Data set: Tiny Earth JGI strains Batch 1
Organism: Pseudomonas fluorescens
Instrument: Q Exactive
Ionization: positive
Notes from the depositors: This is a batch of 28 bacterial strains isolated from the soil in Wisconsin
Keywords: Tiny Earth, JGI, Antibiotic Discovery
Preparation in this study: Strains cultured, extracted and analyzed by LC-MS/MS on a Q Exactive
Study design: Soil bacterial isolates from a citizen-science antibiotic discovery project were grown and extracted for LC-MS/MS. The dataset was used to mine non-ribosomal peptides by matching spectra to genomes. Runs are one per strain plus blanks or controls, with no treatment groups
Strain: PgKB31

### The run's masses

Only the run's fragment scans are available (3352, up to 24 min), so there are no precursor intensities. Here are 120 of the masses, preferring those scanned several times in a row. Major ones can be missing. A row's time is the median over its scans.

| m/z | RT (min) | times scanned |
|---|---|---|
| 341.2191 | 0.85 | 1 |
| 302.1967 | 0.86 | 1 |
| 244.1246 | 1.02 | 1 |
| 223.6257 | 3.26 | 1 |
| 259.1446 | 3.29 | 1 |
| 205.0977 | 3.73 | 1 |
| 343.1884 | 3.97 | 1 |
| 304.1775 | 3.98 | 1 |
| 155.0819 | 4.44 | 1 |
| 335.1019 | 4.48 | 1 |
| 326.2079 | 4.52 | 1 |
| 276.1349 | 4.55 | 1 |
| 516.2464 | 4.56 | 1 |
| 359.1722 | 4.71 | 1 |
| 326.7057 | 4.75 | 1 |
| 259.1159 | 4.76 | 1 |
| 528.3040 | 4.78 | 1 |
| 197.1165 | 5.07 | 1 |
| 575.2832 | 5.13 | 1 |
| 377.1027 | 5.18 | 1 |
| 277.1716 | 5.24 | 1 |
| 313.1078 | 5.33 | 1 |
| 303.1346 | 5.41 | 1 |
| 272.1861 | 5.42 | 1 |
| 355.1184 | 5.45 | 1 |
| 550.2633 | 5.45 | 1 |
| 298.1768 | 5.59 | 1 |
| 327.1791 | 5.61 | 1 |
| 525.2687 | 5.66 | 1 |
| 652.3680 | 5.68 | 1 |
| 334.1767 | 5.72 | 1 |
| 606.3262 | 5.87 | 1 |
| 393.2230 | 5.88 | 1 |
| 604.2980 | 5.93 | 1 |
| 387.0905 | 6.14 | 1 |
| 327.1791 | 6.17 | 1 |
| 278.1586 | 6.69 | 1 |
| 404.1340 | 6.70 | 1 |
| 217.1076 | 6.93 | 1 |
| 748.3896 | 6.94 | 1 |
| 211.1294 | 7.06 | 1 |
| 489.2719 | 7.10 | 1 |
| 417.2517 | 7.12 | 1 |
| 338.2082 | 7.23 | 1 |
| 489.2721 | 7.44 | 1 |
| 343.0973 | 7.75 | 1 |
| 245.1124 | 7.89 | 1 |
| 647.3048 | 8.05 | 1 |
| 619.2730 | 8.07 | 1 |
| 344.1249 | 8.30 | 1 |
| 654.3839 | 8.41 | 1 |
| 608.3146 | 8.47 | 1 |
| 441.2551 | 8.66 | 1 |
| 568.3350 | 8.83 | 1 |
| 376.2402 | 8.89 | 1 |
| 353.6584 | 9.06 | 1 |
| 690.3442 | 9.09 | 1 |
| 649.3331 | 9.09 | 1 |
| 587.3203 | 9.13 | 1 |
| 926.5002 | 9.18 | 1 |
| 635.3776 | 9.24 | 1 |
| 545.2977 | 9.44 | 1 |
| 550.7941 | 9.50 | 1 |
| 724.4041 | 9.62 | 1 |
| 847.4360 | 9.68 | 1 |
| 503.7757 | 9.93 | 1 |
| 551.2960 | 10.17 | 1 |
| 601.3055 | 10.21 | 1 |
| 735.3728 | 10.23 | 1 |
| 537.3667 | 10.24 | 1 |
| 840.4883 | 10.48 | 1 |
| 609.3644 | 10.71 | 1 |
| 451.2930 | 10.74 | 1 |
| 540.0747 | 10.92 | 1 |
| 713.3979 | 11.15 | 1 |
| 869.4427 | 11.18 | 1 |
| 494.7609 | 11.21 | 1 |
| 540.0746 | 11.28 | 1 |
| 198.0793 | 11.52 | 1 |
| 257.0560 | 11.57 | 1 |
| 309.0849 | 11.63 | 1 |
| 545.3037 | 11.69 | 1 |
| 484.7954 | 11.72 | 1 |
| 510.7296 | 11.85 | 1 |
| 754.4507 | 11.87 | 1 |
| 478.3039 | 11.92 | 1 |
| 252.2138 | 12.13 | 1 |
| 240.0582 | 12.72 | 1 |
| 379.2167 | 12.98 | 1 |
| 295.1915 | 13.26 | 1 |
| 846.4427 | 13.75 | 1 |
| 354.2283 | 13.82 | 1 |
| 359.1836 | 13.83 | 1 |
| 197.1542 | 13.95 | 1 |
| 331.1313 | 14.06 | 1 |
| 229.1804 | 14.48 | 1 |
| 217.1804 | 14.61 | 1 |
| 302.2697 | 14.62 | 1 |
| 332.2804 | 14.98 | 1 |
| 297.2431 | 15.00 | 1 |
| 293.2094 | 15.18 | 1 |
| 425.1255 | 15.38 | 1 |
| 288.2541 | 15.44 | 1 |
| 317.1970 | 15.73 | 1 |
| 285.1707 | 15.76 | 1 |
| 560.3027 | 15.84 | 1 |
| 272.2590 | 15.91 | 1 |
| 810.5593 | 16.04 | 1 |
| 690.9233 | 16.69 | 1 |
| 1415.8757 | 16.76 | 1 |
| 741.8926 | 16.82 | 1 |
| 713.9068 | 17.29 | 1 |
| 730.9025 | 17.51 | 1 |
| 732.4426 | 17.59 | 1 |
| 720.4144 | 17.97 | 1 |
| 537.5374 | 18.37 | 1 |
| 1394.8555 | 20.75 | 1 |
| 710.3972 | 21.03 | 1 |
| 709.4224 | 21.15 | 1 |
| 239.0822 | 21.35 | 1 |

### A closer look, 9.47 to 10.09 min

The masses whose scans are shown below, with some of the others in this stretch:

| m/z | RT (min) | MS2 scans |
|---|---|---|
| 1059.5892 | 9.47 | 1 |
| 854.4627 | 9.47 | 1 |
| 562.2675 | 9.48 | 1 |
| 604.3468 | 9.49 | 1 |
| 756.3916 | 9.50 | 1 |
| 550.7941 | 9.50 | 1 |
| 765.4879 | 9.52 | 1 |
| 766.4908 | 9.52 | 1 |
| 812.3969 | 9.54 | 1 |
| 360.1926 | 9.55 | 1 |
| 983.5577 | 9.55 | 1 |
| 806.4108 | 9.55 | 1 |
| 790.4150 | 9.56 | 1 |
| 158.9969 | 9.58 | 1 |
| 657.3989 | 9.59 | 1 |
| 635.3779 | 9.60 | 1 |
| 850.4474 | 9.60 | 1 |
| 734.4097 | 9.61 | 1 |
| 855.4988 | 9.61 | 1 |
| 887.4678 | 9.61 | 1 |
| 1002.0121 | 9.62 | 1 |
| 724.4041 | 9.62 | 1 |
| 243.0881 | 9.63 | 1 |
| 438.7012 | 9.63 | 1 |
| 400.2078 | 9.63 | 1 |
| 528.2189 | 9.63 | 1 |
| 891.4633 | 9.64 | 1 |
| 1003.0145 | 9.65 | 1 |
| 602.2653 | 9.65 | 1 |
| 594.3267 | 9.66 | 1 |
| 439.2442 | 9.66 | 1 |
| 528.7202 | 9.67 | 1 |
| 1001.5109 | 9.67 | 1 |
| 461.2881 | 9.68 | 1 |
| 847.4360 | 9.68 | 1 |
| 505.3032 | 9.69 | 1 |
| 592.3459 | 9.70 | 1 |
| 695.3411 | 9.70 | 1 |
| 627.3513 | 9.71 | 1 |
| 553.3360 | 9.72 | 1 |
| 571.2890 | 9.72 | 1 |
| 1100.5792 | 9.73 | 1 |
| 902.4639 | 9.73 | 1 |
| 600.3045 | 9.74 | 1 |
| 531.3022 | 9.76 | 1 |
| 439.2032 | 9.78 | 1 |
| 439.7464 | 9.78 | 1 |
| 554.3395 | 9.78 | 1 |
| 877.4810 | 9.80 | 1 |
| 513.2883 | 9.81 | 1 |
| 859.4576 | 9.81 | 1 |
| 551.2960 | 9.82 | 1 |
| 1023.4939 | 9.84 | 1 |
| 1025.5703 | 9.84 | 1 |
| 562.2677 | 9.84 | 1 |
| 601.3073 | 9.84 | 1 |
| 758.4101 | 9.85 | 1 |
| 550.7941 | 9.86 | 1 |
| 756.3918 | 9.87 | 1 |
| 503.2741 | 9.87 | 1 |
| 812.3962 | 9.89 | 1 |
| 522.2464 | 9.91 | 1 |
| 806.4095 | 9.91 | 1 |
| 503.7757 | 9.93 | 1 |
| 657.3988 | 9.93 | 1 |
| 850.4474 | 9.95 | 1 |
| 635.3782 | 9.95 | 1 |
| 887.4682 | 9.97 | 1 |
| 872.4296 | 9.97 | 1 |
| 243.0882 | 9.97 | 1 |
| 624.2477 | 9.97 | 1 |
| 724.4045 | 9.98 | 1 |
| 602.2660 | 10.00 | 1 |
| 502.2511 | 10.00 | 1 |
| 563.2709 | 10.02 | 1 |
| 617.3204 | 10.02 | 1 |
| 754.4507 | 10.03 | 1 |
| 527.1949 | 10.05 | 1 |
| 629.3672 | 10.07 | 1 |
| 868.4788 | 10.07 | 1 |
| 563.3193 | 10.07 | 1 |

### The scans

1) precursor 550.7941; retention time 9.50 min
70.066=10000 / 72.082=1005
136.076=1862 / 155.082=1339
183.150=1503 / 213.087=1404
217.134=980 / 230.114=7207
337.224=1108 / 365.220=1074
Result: Fragments with one fitting formula: 155.082 C7H11N2O2+, 136.076 C8H10NO+. Commonly read as 136.076 (tyrosine immonium), though other structures fit. No confident formula. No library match.

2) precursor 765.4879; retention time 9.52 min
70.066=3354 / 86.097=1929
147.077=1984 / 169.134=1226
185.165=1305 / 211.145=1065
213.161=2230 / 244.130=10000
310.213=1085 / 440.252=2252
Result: Likely formula C37H64N8O9 ([M+H]+, ion C37H65N8O9+). Confidence 0.76.
Peak assignments:
70.066: C4H8N+
86.097: C5H12N+
147.077: C5H11N2O3+
169.134: C9H17N2O+
185.165: C10H21N2O+
211.145: C11H19N2O2+
213.161: C11H21N2O2+
244.130: C10H18N3O4+
310.213: C16H28N3O3+
440.252: C20H34N5O6+

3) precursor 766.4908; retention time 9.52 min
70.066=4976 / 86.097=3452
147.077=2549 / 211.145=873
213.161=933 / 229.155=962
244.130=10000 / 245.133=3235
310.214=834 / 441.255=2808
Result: Best ion formula, uncertain: C37H65N8O9+. The selected precursor is its M+1 isotope peak. Confidence 0.74.

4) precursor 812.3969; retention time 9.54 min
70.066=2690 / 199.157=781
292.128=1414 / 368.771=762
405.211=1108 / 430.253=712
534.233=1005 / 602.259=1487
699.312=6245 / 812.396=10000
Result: [M+Na]+ of C41H55N7O9; a weak lead is CCC(C)C(NC(=O)C1CCCN1C(=O)CNC(=O)C1CCCN1C(=O)C(Cc1ccccc1)NC(=O)C1CCCN1C(=O)C(N)Cc1ccc(O)cc1)C(=O)O or something close to it. A better scan would help confirm this. Confidence 0.52.
Peak assignments:
70.066: C4H8N+
292.128: C12H19N3NaO4+
534.233: C23H32N7O8+
602.259: C27H36N7O9+
699.312: C35H44N6NaO8+
812.396: C41H55N7NaO9+ precursor

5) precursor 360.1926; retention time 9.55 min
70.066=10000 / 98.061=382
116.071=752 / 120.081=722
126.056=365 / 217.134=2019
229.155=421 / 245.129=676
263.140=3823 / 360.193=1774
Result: [M+H]+ of C19H25N3O4; a weak lead is Pro-Pro-Phe, O=C(O)C(Cc1ccccc1)NC(=O)C1CCCN1C(=O)C1CCCN1 or something close to it. Confidence 0.52. Class: Polypeptides.
Peak assignments:
70.066: C4H8N+
116.071: C5H10NO2+
120.081: C8H10N+
217.134: C13H17N2O+
229.155: C11H21N2O3+
245.129: C14H17N2O2+
263.140: C14H19N2O3+ (loss of C5H7NO)
360.193: C19H26N3O4+ precursor
Possible structures for C19H25N3O4 [M+H]+ (probability):
Pro-Pro-Phe, O=C(O)C(Cc1ccccc1)NC(=O)C1CCCN1C(=O)C1CCCN1 0.35
Pro-Phe-Pro, O=C(NC(Cc1ccccc1)C(=O)N1CCCC1C(=O)O)C1CCCN1 0.04
none of these 0.61

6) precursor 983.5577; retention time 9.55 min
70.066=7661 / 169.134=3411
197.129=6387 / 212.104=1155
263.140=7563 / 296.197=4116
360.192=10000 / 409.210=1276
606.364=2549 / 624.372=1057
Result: Likely formula C48H74N10O12 ([M+H]+, ion C48H75N10O12+). A better scan would help confirm this. Confidence 0.76.
Peak assignments:
70.066: C4H8N+
169.134: C9H17N2O+
197.129: C10H17N2O2+
212.104: C9H14N3O3+
263.140: C14H19N2O3+
296.197: C15H26N3O3+
360.192: C19H26N3O4+

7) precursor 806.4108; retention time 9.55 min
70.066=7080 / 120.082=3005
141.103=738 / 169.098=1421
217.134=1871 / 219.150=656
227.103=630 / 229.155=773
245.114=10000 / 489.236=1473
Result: Likely CC(NC(=O)C(NC(=O)C(N)Cc1ccccc1)C(C)C)C(=O)N1CCCC1C(=O)NC(Cc1ccccc1)C(=O)N1CCCC1C(=O)NC(CCC(=O)O)C(=O)O or a close isomer (C41H55N7O10, [M+H]+). Confidence 0.73. Class: Carboxylic acids and derivatives.
Peak assignments:
70.066: C4H8N+
120.082: C8H10N+
141.103: C7H13N2O+
169.098: C8H13N2O2+
217.134: C13H17N2O+
219.150: C13H19N2O+
227.103: C10H15N2O4+
229.155: C11H21N2O3+
245.114: C10H17N2O5+
489.236: C24H33N4O7+

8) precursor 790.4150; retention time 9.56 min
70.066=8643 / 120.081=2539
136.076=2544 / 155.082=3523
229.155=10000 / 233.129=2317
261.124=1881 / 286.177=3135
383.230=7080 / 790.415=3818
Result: Likely CCC(C)C(NC(=O)C1CCCN1C(=O)CNC(=O)C1CCCN1C(=O)C(Cc1ccccc1)NC(=O)C1CCCN1C(=O)C(N)Cc1ccc(O)cc1)C(=O)O or a close isomer (C41H55N7O9, [M+H]+). Confidence 0.72.
Peak assignments:
70.066: C4H8N+
120.081: C8H10N+
136.076: C8H10NO+
155.082: C7H11N2O2+
229.155: C11H21N2O3+
233.129: C13H17N2O2+
261.124: C14H17N2O3+
286.177: C13H24N3O4+
790.415: C41H56N7O9+ precursor

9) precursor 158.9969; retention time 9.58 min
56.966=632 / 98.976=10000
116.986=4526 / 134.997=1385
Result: Reads as inorganic or metal-containing ion. Confidence 0.80.

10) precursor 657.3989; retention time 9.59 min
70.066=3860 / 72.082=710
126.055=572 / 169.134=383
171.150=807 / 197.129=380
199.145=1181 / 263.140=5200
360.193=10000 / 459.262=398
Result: [M+H]+ of C34H52N6O7; a weak lead is CC(C)C(N)C(=O)NC(C(=O)NC(C(=O)N1CCCC1C(=O)N1CCCC1C(=O)NC(Cc1ccccc1)C(=O)O)C(C)C)C(C)C or something close to it. Confidence 0.68. Class: Polypeptides.
Peak assignments:
70.066: C4H8N+
72.082: C4H10N+
126.055: C6H8NO2+
171.150: C9H19N2O+
199.145: C10H19N2O2+
263.140: C14H19N2O3+
360.193: C19H26N3O4+

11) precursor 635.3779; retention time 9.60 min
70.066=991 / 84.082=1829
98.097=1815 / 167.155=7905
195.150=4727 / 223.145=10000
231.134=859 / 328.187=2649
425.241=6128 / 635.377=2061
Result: Likely formula C31H50N6O8 ([M+H]+, ion C31H51N6O8+). Confidence 0.83.
Peak assignments:
70.066: C4H8N+
84.082: C5H10N+
98.097: C6H12N+
167.155: C10H19N2+
195.150: C11H19N2O+
223.145: C12H19N2O2+
231.134: C10H19N2O4+
328.187: C15H26N3O5+
425.241: C20H33N4O6+
635.377: C31H51N6O8+ precursor

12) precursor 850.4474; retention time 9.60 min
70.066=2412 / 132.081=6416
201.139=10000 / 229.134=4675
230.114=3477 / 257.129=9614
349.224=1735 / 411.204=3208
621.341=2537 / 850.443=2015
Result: Best ion formula, uncertain: C42H60N9O10+. Confidence 0.59.
Peak assignments:
70.066: C4H8N+
132.081: C9H10N+
201.139: C13H17N2+
229.134: C14H17N2O+
230.114: C9H16N3O4+
257.129: C15H17N2O2+
850.443: C42H60N9O10+ precursor

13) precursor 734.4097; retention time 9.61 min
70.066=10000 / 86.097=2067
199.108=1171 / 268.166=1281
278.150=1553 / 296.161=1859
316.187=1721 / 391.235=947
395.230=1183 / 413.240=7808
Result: Best ion formula, uncertain: C35H56N7O10+. Confidence 0.59.
Peak assignments:
70.066: C4H8N+
86.097: C5H12N+
199.108: C9H15N2O3+
268.166: C13H22N3O3+
278.150: C14H20N3O3+
296.161: C14H22N3O4+
316.187: C14H26N3O5+

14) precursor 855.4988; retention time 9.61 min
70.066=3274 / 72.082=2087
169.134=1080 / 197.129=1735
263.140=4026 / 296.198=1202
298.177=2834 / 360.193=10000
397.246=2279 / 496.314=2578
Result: [M+H]+ of C43H66N8O10; a weak lead is CC(C)C(NC(=O)C(NC(=O)C1CCCN1C(=O)C(N)C(C)O)C(C)C)C(=O)NC(C(=O)N1CCCC1C(=O)N1CCCC1C(=O)NC(Cc1ccccc1)C(=O)O)C(C)C or something close to it. Confidence 0.51. Class: Polypeptides.
Peak assignments:
70.066: C4H8N+
72.082: C4H10N+
169.134: C9H17N2O+
197.129: C10H17N2O2+
263.140: C14H19N2O3+
296.198: C15H26N3O3+
298.177: C14H24N3O4+
360.193: C19H26N3O4+

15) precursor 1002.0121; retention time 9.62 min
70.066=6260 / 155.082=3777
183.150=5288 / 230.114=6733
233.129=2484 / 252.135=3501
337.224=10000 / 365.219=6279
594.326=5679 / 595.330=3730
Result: Fragments with one fitting formula: 155.082 C7H11N2O2+. No confident formula. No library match.

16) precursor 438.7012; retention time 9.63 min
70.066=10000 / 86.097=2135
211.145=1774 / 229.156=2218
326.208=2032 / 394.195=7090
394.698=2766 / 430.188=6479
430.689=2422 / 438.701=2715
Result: Fragments with one fitting formula: 86.097 C5H12N+. Commonly read as 86.097 (leucine or isoleucine immonium), though other structures fit. No confident formula. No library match.

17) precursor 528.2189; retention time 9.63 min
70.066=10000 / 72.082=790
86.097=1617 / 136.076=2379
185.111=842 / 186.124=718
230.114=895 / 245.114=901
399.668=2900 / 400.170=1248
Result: Fragments with one fitting formula: 136.076 C8H10NO+. Commonly read as 136.076 (tyrosine immonium), though other structures fit. No confident formula. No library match.

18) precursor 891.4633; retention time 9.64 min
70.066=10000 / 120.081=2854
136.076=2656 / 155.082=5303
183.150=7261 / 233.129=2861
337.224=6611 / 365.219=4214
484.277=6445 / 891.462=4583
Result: Likely formula C45H62N8O11 ([M+H]+, ion C45H63N8O11+). Confidence 0.84. Class: Carboxylic acids and derivatives.
Peak assignments:
70.066: C4H8N+
120.081: C8H10N+
136.076: C8H10NO+
155.082: C7H11N2O2+
183.150: C10H19N2O+
233.129: C13H17N2O2+
891.462: C45H63N8O11+ precursor
Possible structures for C45H62N8O11 [M+H]+ (probability):
CCC(C)C(NC(=O)C1CCCN1C(=O)CNC(=O)C1CCCN1C(=O)C(Cc1ccccc1)NC(=O)C1CCCN1C(=O)C(N)Cc1ccc(O)cc1)C(=O)NC(C(=O)O)C(C)O (in silico) 0.13
none of these 0.87

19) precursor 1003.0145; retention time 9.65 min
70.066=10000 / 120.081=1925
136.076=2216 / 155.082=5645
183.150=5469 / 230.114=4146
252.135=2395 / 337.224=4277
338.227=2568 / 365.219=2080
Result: Fragments with one fitting formula: 155.082 C7H11N2O2+, 136.076 C8H10NO+, 120.081 C8H10N+. Commonly read as 136.076 (tyrosine immonium), 120.081 (phenylalanine immonium), though other structures fit. No confident formula. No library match.

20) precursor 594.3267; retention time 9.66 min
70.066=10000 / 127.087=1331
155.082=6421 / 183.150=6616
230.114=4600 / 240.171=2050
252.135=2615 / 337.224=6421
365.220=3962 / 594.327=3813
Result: [M+H]+ of C27H43N7O8; a weak lead is CCC(C)C(NC(=O)C1CCCN1C(=O)CNC(=O)C1CCCN1)C(=O)N1CCCC1C(=O)NC(CC(N)=O)C(=O)O or something close to it. Confidence 0.52.
Peak assignments:
70.066: C4H8N+
127.087: C6H11N2O+
155.082: C7H11N2O2+
183.150: C10H19N2O+
230.114: C9H16N3O4+
240.171: C12H22N3O2+
252.135: C12H18N3O3+
365.220: C18H29N4O4+
594.327: C27H44N7O8+ precursor
Possible structures for C27H43N7O8 [M+H]+ (probability):
CCC(C)C(NC(=O)C1CCCN1C(=O)CNC(=O)C1CCCN1)C(=O)N1CCCC1C(=O)NC(CC(N)=O)C(=O)O 0.35
none of these 0.65

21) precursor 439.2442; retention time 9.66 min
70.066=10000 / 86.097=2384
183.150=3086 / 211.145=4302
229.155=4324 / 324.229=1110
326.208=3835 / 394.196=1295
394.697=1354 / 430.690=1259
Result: Fragments with one fitting formula: 86.097 C5H12N+. Commonly read as 86.097 (leucine or isoleucine immonium), though other structures fit. No confident formula. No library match.

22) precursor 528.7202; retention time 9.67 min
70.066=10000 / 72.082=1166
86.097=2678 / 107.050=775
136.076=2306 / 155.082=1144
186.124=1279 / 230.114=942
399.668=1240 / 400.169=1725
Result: Fragments with one fitting formula: 155.082 C7H11N2O2+, 136.076 C8H10NO+, 107.050 C7H7O+, 86.097 C5H12N+. Commonly read as 136.076 (tyrosine immonium), 86.097 (leucine or isoleucine immonium), though other structures fit. No confident formula. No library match.

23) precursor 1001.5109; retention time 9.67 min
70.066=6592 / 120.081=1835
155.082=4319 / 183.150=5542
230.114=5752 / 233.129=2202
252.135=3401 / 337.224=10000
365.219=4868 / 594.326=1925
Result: [M+H]+ of C50H68N10O12; a weak lead is CCC(C)C(NC(=O)C1CCCN1C(=O)CNC(=O)C1CCCN1C(=O)C(Cc1ccccc1)NC(=O)C1CCCN1C(=O)C(N)Cc1ccc(O)cc1)C(=O)N1CCCC1C(=O)NC(CC(N)=O)C(=O)O or something close to it. Confidence 0.51.
Peak assignments:
70.066: C4H8N+
120.081: C8H10N+
155.082: C7H11N2O2+
183.150: C10H19N2O+
230.114: C9H16N3O4+
233.129: C13H17N2O2+
252.135: C12H18N3O3+
Possible structures for C50H68N10O12 [M+H]+ (probability):
CCC(C)C(NC(=O)C1CCCN1C(=O)CNC(=O)C1CCCN1C(=O)C(Cc1ccccc1)NC(=O)C1CCCN1C(=O)C(N)Cc1ccc(O)cc1)C(=O)N1CCCC1C(=O)NC(CC(N)=O)C(=O)O 0.39
none of these 0.61

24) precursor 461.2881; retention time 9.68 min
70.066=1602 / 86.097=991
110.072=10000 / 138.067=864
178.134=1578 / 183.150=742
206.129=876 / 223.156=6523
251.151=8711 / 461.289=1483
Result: Fragments with one fitting formula: 138.067 C6H8N3O+, 110.072 C5H8N3+. Commonly read as 110.072 (histidine immonium), though other structures fit. Ranked ion formulas (unconfirmed): C23H37N6O4+ 0.22. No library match.

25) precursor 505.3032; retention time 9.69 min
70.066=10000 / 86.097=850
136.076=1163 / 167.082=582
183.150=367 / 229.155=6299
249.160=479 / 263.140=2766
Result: [M+H]+ of C26H40N4O6; a weak lead is CCC(C)C(NC(=O)C1CCCN1C(=O)C(NC(=O)C(N)Cc1ccc(O)cc1)C(C)CC)C(=O)O or something close to it. Confidence 0.52.
Peak assignments:
70.066: C4H8N+
86.097: C5H12N+
136.076: C8H10NO+
167.082: C8H11N2O2+
229.155: C11H21N2O3+
249.160: C14H21N2O2+
263.140: C14H19N2O3+

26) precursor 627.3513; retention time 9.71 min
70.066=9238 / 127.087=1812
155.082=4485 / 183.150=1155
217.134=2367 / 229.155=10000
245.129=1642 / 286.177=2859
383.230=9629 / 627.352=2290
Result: [M+H]+ of C32H46N6O7; a weak lead is Isoleucine, L-prolyl-phenylalanyl-prolylglycyl-prolyl-, CCC(C)C(NC(=O)C1CCCN1C(=O)CNC(=O)C1CCCN1C(=O)C(Cc1ccccc1)NC(=O)C1CCCN1)C(=O)O or something close to it. Confidence 0.53. Class: Polypeptides.
Peak assignments:
70.066: C4H8N+
127.087: C6H11N2O+
155.082: C7H11N2O2+
183.150: C10H19N2O+
217.134: C13H17N2O+
229.155: C11H21N2O3+
245.129: C14H17N2O2+
286.177: C13H24N3O4+
383.230: C18H31N4O5+
627.352: C32H47N6O7+ precursor

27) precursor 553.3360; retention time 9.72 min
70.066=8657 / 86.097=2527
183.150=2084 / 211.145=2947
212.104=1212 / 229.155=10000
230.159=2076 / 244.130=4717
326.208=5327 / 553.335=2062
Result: [M+H]+ of C26H44N6O7; a weak lead is CCC(C)C(NC(=O)C(N)CC(N)=O)C(=O)N1CCCC1C(=O)N1CCCC1C(=O)NC(CC(C)C)C(=O)O or something close to it. Confidence 0.52. Class: Polypeptides.
Peak assignments:
70.066: C4H8N+
86.097: C5H12N+
183.150: C10H19N2O+
211.145: C11H19N2O2+
212.104: C9H14N3O3+
229.155: C11H21N2O3+
244.130: C10H18N3O4+
326.208: C16H28N3O4+
553.335: C26H45N6O7+ precursor
Possible structures for C26H44N6O7 [M+H]+ (probability):
CCC(C)C(NC(=O)C(N)CC(N)=O)C(=O)N1CCCC1C(=O)N1CCCC1C(=O)NC(CC(C)C)C(=O)O 0.13
none of these 0.87

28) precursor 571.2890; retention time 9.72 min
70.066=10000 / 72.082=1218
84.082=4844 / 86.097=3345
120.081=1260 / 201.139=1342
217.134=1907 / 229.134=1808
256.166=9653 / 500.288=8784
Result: Fragments with one fitting formula: 120.081 C8H10N+, 86.097 C5H12N+, 84.082 C5H10N+. Commonly read as 86.097 (leucine or isoleucine immonium), 84.082 (lysine or pipecolate immonium), though other structures fit. No confident formula. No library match.

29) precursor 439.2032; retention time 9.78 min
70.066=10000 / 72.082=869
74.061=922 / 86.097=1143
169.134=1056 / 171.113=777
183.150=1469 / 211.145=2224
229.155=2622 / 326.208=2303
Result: Fragments with one fitting formula: 171.113 C8H15N2O2+, 169.134 C9H17N2O+, 86.097 C5H12N+. No confident formula. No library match.

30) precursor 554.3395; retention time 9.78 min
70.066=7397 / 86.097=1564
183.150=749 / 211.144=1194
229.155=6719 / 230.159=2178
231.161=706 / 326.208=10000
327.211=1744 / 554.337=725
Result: Likely formula C26H44N6O7 ([M+H]+, ion C26H45N6O7+). The selected precursor is its M+1 isotope peak. Confidence 0.87.

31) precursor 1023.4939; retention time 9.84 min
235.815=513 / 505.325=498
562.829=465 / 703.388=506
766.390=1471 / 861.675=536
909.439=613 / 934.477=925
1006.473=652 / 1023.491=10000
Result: Best ion formula, uncertain: C50H68N10NaO12+. This ion alone may not settle the call.

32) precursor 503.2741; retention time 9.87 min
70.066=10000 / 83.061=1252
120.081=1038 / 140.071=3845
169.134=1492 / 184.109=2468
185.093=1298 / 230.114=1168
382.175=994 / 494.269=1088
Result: Fragments with one fitting formula: 169.134 C9H17N2O+, 140.071 C7H10NO2+, 120.081 C8H10N+, 83.061 C4H7N2+. No confident formula. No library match.

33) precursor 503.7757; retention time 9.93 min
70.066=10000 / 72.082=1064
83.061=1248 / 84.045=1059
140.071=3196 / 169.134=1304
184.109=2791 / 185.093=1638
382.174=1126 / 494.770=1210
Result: Fragments with one fitting formula: 169.134 C9H17N2O+, 140.071 C7H10NO2+, 84.045 C4H6NO+, 83.061 C4H7N2+. No confident formula. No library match.

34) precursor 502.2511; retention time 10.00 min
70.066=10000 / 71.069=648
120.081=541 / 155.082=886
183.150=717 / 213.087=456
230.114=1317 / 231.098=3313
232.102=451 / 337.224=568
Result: Fragments with one fitting formula: 155.082 C7H11N2O2+, 120.081 C8H10N+. No confident formula. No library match.

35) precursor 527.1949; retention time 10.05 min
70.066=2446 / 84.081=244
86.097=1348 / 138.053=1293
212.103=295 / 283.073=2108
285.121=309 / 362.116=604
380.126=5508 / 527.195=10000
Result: Best ion formula, uncertain: C24H32N4NaO6S+. Confidence 0.57.
Peak assignments:
70.066: C4H8N+
84.081: C5H10N+
86.097: C5H12N+
138.053: C5H9NNaO2+
212.103: C9H14N3O3+
527.195: C24H32N4NaO6S+ precursor

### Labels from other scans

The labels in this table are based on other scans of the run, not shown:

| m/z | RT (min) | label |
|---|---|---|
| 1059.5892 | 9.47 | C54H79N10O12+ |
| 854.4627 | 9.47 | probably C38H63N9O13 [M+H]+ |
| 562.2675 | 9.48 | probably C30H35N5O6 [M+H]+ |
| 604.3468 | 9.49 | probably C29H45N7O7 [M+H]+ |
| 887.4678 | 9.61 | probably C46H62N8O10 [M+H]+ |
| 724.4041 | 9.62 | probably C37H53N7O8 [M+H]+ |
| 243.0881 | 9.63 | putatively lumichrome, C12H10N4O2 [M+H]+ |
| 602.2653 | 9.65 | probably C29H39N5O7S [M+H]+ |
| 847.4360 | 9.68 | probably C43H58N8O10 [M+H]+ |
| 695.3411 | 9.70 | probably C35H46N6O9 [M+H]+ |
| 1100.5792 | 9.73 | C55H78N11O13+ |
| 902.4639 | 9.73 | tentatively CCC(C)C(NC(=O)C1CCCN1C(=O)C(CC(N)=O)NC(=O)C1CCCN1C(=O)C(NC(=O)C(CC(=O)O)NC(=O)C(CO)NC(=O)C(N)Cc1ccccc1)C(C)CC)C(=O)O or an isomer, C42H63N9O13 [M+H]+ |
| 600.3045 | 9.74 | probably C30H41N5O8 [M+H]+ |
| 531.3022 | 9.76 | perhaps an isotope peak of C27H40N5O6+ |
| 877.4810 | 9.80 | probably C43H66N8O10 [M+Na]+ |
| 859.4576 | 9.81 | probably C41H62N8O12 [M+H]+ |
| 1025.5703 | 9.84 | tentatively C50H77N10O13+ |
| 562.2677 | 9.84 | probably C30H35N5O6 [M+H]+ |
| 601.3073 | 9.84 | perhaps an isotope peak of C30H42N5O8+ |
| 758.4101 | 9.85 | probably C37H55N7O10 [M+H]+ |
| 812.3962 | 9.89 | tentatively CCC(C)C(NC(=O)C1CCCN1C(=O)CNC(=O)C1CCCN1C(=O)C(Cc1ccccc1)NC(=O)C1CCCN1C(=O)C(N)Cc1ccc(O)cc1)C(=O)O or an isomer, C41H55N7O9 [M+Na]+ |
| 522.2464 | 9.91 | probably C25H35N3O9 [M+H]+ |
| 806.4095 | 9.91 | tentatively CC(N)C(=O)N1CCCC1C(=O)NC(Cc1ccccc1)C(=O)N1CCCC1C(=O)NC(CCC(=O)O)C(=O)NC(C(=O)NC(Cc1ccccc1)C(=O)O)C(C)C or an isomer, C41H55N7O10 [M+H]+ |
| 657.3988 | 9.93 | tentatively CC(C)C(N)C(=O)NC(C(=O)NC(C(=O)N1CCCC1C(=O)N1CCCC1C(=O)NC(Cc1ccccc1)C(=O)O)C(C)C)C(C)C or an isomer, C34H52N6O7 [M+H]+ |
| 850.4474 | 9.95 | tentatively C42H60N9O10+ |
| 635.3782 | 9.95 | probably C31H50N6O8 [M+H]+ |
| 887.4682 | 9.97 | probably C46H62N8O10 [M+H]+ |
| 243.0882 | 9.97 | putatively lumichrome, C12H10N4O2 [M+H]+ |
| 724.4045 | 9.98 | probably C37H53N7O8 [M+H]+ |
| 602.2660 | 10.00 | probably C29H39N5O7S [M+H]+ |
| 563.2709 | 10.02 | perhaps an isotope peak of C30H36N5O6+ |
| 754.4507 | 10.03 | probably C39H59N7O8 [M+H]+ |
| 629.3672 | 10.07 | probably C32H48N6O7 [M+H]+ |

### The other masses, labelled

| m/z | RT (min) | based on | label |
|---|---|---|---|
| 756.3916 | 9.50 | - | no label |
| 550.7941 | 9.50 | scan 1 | no label |
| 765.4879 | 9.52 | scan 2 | probably C37H64N8O9 [M+H]+ |
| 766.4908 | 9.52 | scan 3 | perhaps an isotope peak of C37H65N8O9+ |
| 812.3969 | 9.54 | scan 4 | tentatively CCC(C)C(NC(=O)C1CCCN1C(=O)CNC(=O)C1CCCN1C(=O)C(Cc1ccccc1)NC(=O)C1CCCN1C(=O)C(N)Cc1ccc(O)cc1)C(=O)O or an isomer, C41H55N7O9 [M+Na]+ |
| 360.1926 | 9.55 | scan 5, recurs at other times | tentatively Pro-Pro-Phe or an isomer, C19H25N3O4 [M+H]+ (perhaps background, or a peak's tail) |
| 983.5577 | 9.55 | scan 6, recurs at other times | probably C48H74N10O12 [M+H]+ (perhaps background, or a peak's tail) |
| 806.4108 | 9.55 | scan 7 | likely CC(NC(=O)C(NC(=O)C(N)Cc1ccccc1)C(C)C)C(=O)N1CCCC1C(=O)NC(Cc1ccccc1)C(=O)N1CCCC1C(=O)NC(CCC(=O)O)C(=O)O or an isomer, C41H55N7O10 [M+H]+ |
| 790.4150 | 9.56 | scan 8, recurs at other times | likely CCC(C)C(NC(=O)C1CCCN1C(=O)CNC(=O)C1CCCN1C(=O)C(Cc1ccccc1)NC(=O)C1CCCN1C(=O)C(N)Cc1ccc(O)cc1)C(=O)O or an isomer, C41H55N7O9 [M+H]+ (perhaps background, or a peak's tail) |
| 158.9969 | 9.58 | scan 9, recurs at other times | probably an inorganic or metal-containing ion (perhaps background, or a peak's tail) |
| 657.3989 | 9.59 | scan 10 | tentatively CC(C)C(N)C(=O)NC(C(=O)NC(C(=O)N1CCCC1C(=O)N1CCCC1C(=O)NC(Cc1ccccc1)C(=O)O)C(C)C)C(C)C or an isomer, C34H52N6O7 [M+H]+ |
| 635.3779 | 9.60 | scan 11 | probably C31H50N6O8 [M+H]+ |
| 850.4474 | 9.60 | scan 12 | tentatively C42H60N9O10+ |
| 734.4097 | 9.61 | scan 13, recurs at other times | tentatively C35H56N7O10+ (perhaps background, or a peak's tail) |
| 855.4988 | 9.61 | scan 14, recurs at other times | tentatively CC(C)C(NC(=O)C(NC(=O)C1CCCN1C(=O)C(N)C(C)O)C(C)C)C(=O)NC(C(=O)N1CCCC1C(=O)N1CCCC1C(=O)NC(Cc1ccccc1)C(=O)O)C(C)C or an isomer, C43H66N8O10 [M+H]+ (perhaps background, or a peak's tail) |
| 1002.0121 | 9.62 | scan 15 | no label |
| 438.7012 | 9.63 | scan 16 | no label |
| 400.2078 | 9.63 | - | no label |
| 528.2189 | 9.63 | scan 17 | no label |
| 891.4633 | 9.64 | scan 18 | probably C45H62N8O11 [M+H]+ |
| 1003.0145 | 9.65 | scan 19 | no label |
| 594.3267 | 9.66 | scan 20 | tentatively CCC(C)C(NC(=O)C1CCCN1C(=O)CNC(=O)C1CCCN1)C(=O)N1CCCC1C(=O)NC(CC(N)=O)C(=O)O or an isomer, C27H43N7O8 [M+H]+ |
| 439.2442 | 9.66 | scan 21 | no label |
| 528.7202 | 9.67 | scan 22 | no label |
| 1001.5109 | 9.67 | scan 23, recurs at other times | tentatively CCC(C)C(NC(=O)C1CCCN1C(=O)CNC(=O)C1CCCN1C(=O)C(Cc1ccccc1)NC(=O)C1CCCN1C(=O)C(N)Cc1ccc(O)cc1)C(=O)N1CCCC1C(=O)NC(CC(N)=O)C(=O)O or an isomer, C50H68N10O12 [M+H]+ (perhaps background, or a peak's tail) |
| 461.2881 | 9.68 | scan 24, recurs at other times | no label (perhaps background, or a peak's tail) |
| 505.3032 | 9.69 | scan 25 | tentatively CCC(C)C(NC(=O)C1CCCN1C(=O)C(NC(=O)C(N)Cc1ccc(O)cc1)C(C)CC)C(=O)O or an isomer, C26H40N4O6 [M+H]+ |
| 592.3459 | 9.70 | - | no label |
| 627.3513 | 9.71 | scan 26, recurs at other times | tentatively Isoleucine, L-prolyl-phenylalanyl-prolylglycyl-prolyl- or an isomer, C32H46N6O7 [M+H]+ (perhaps background, or a peak's tail) |
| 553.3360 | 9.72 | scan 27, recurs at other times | tentatively CCC(C)C(NC(=O)C(N)CC(N)=O)C(=O)N1CCCC1C(=O)N1CCCC1C(=O)NC(CC(C)C)C(=O)O or an isomer, C26H44N6O7 [M+H]+ (perhaps background, or a peak's tail) |
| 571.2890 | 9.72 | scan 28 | no label |
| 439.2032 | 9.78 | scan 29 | no label |
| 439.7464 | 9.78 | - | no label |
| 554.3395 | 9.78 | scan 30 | perhaps an isotope peak of C26H45N6O7+ |
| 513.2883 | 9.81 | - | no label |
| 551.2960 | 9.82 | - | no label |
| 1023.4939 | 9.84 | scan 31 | tentatively C50H68N10NaO12+ |
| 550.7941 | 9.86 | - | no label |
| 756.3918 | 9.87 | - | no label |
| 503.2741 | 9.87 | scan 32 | no label |
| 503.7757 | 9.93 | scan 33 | no label |
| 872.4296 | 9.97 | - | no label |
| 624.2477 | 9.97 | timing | probably [M+Na]+ of the molecule that gives 602.2660 (C29H39N5O7S) |
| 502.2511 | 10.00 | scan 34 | no label |
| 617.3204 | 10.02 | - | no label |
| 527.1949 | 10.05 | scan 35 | tentatively C24H32N4NaO6S+ |
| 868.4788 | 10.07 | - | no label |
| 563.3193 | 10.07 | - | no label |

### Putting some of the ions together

- At 10.00 min, 2 masses probably come from one molecule, C29H39N5O7S: 602.2660 [M+H]+ and 624.2477 [M+Na]+.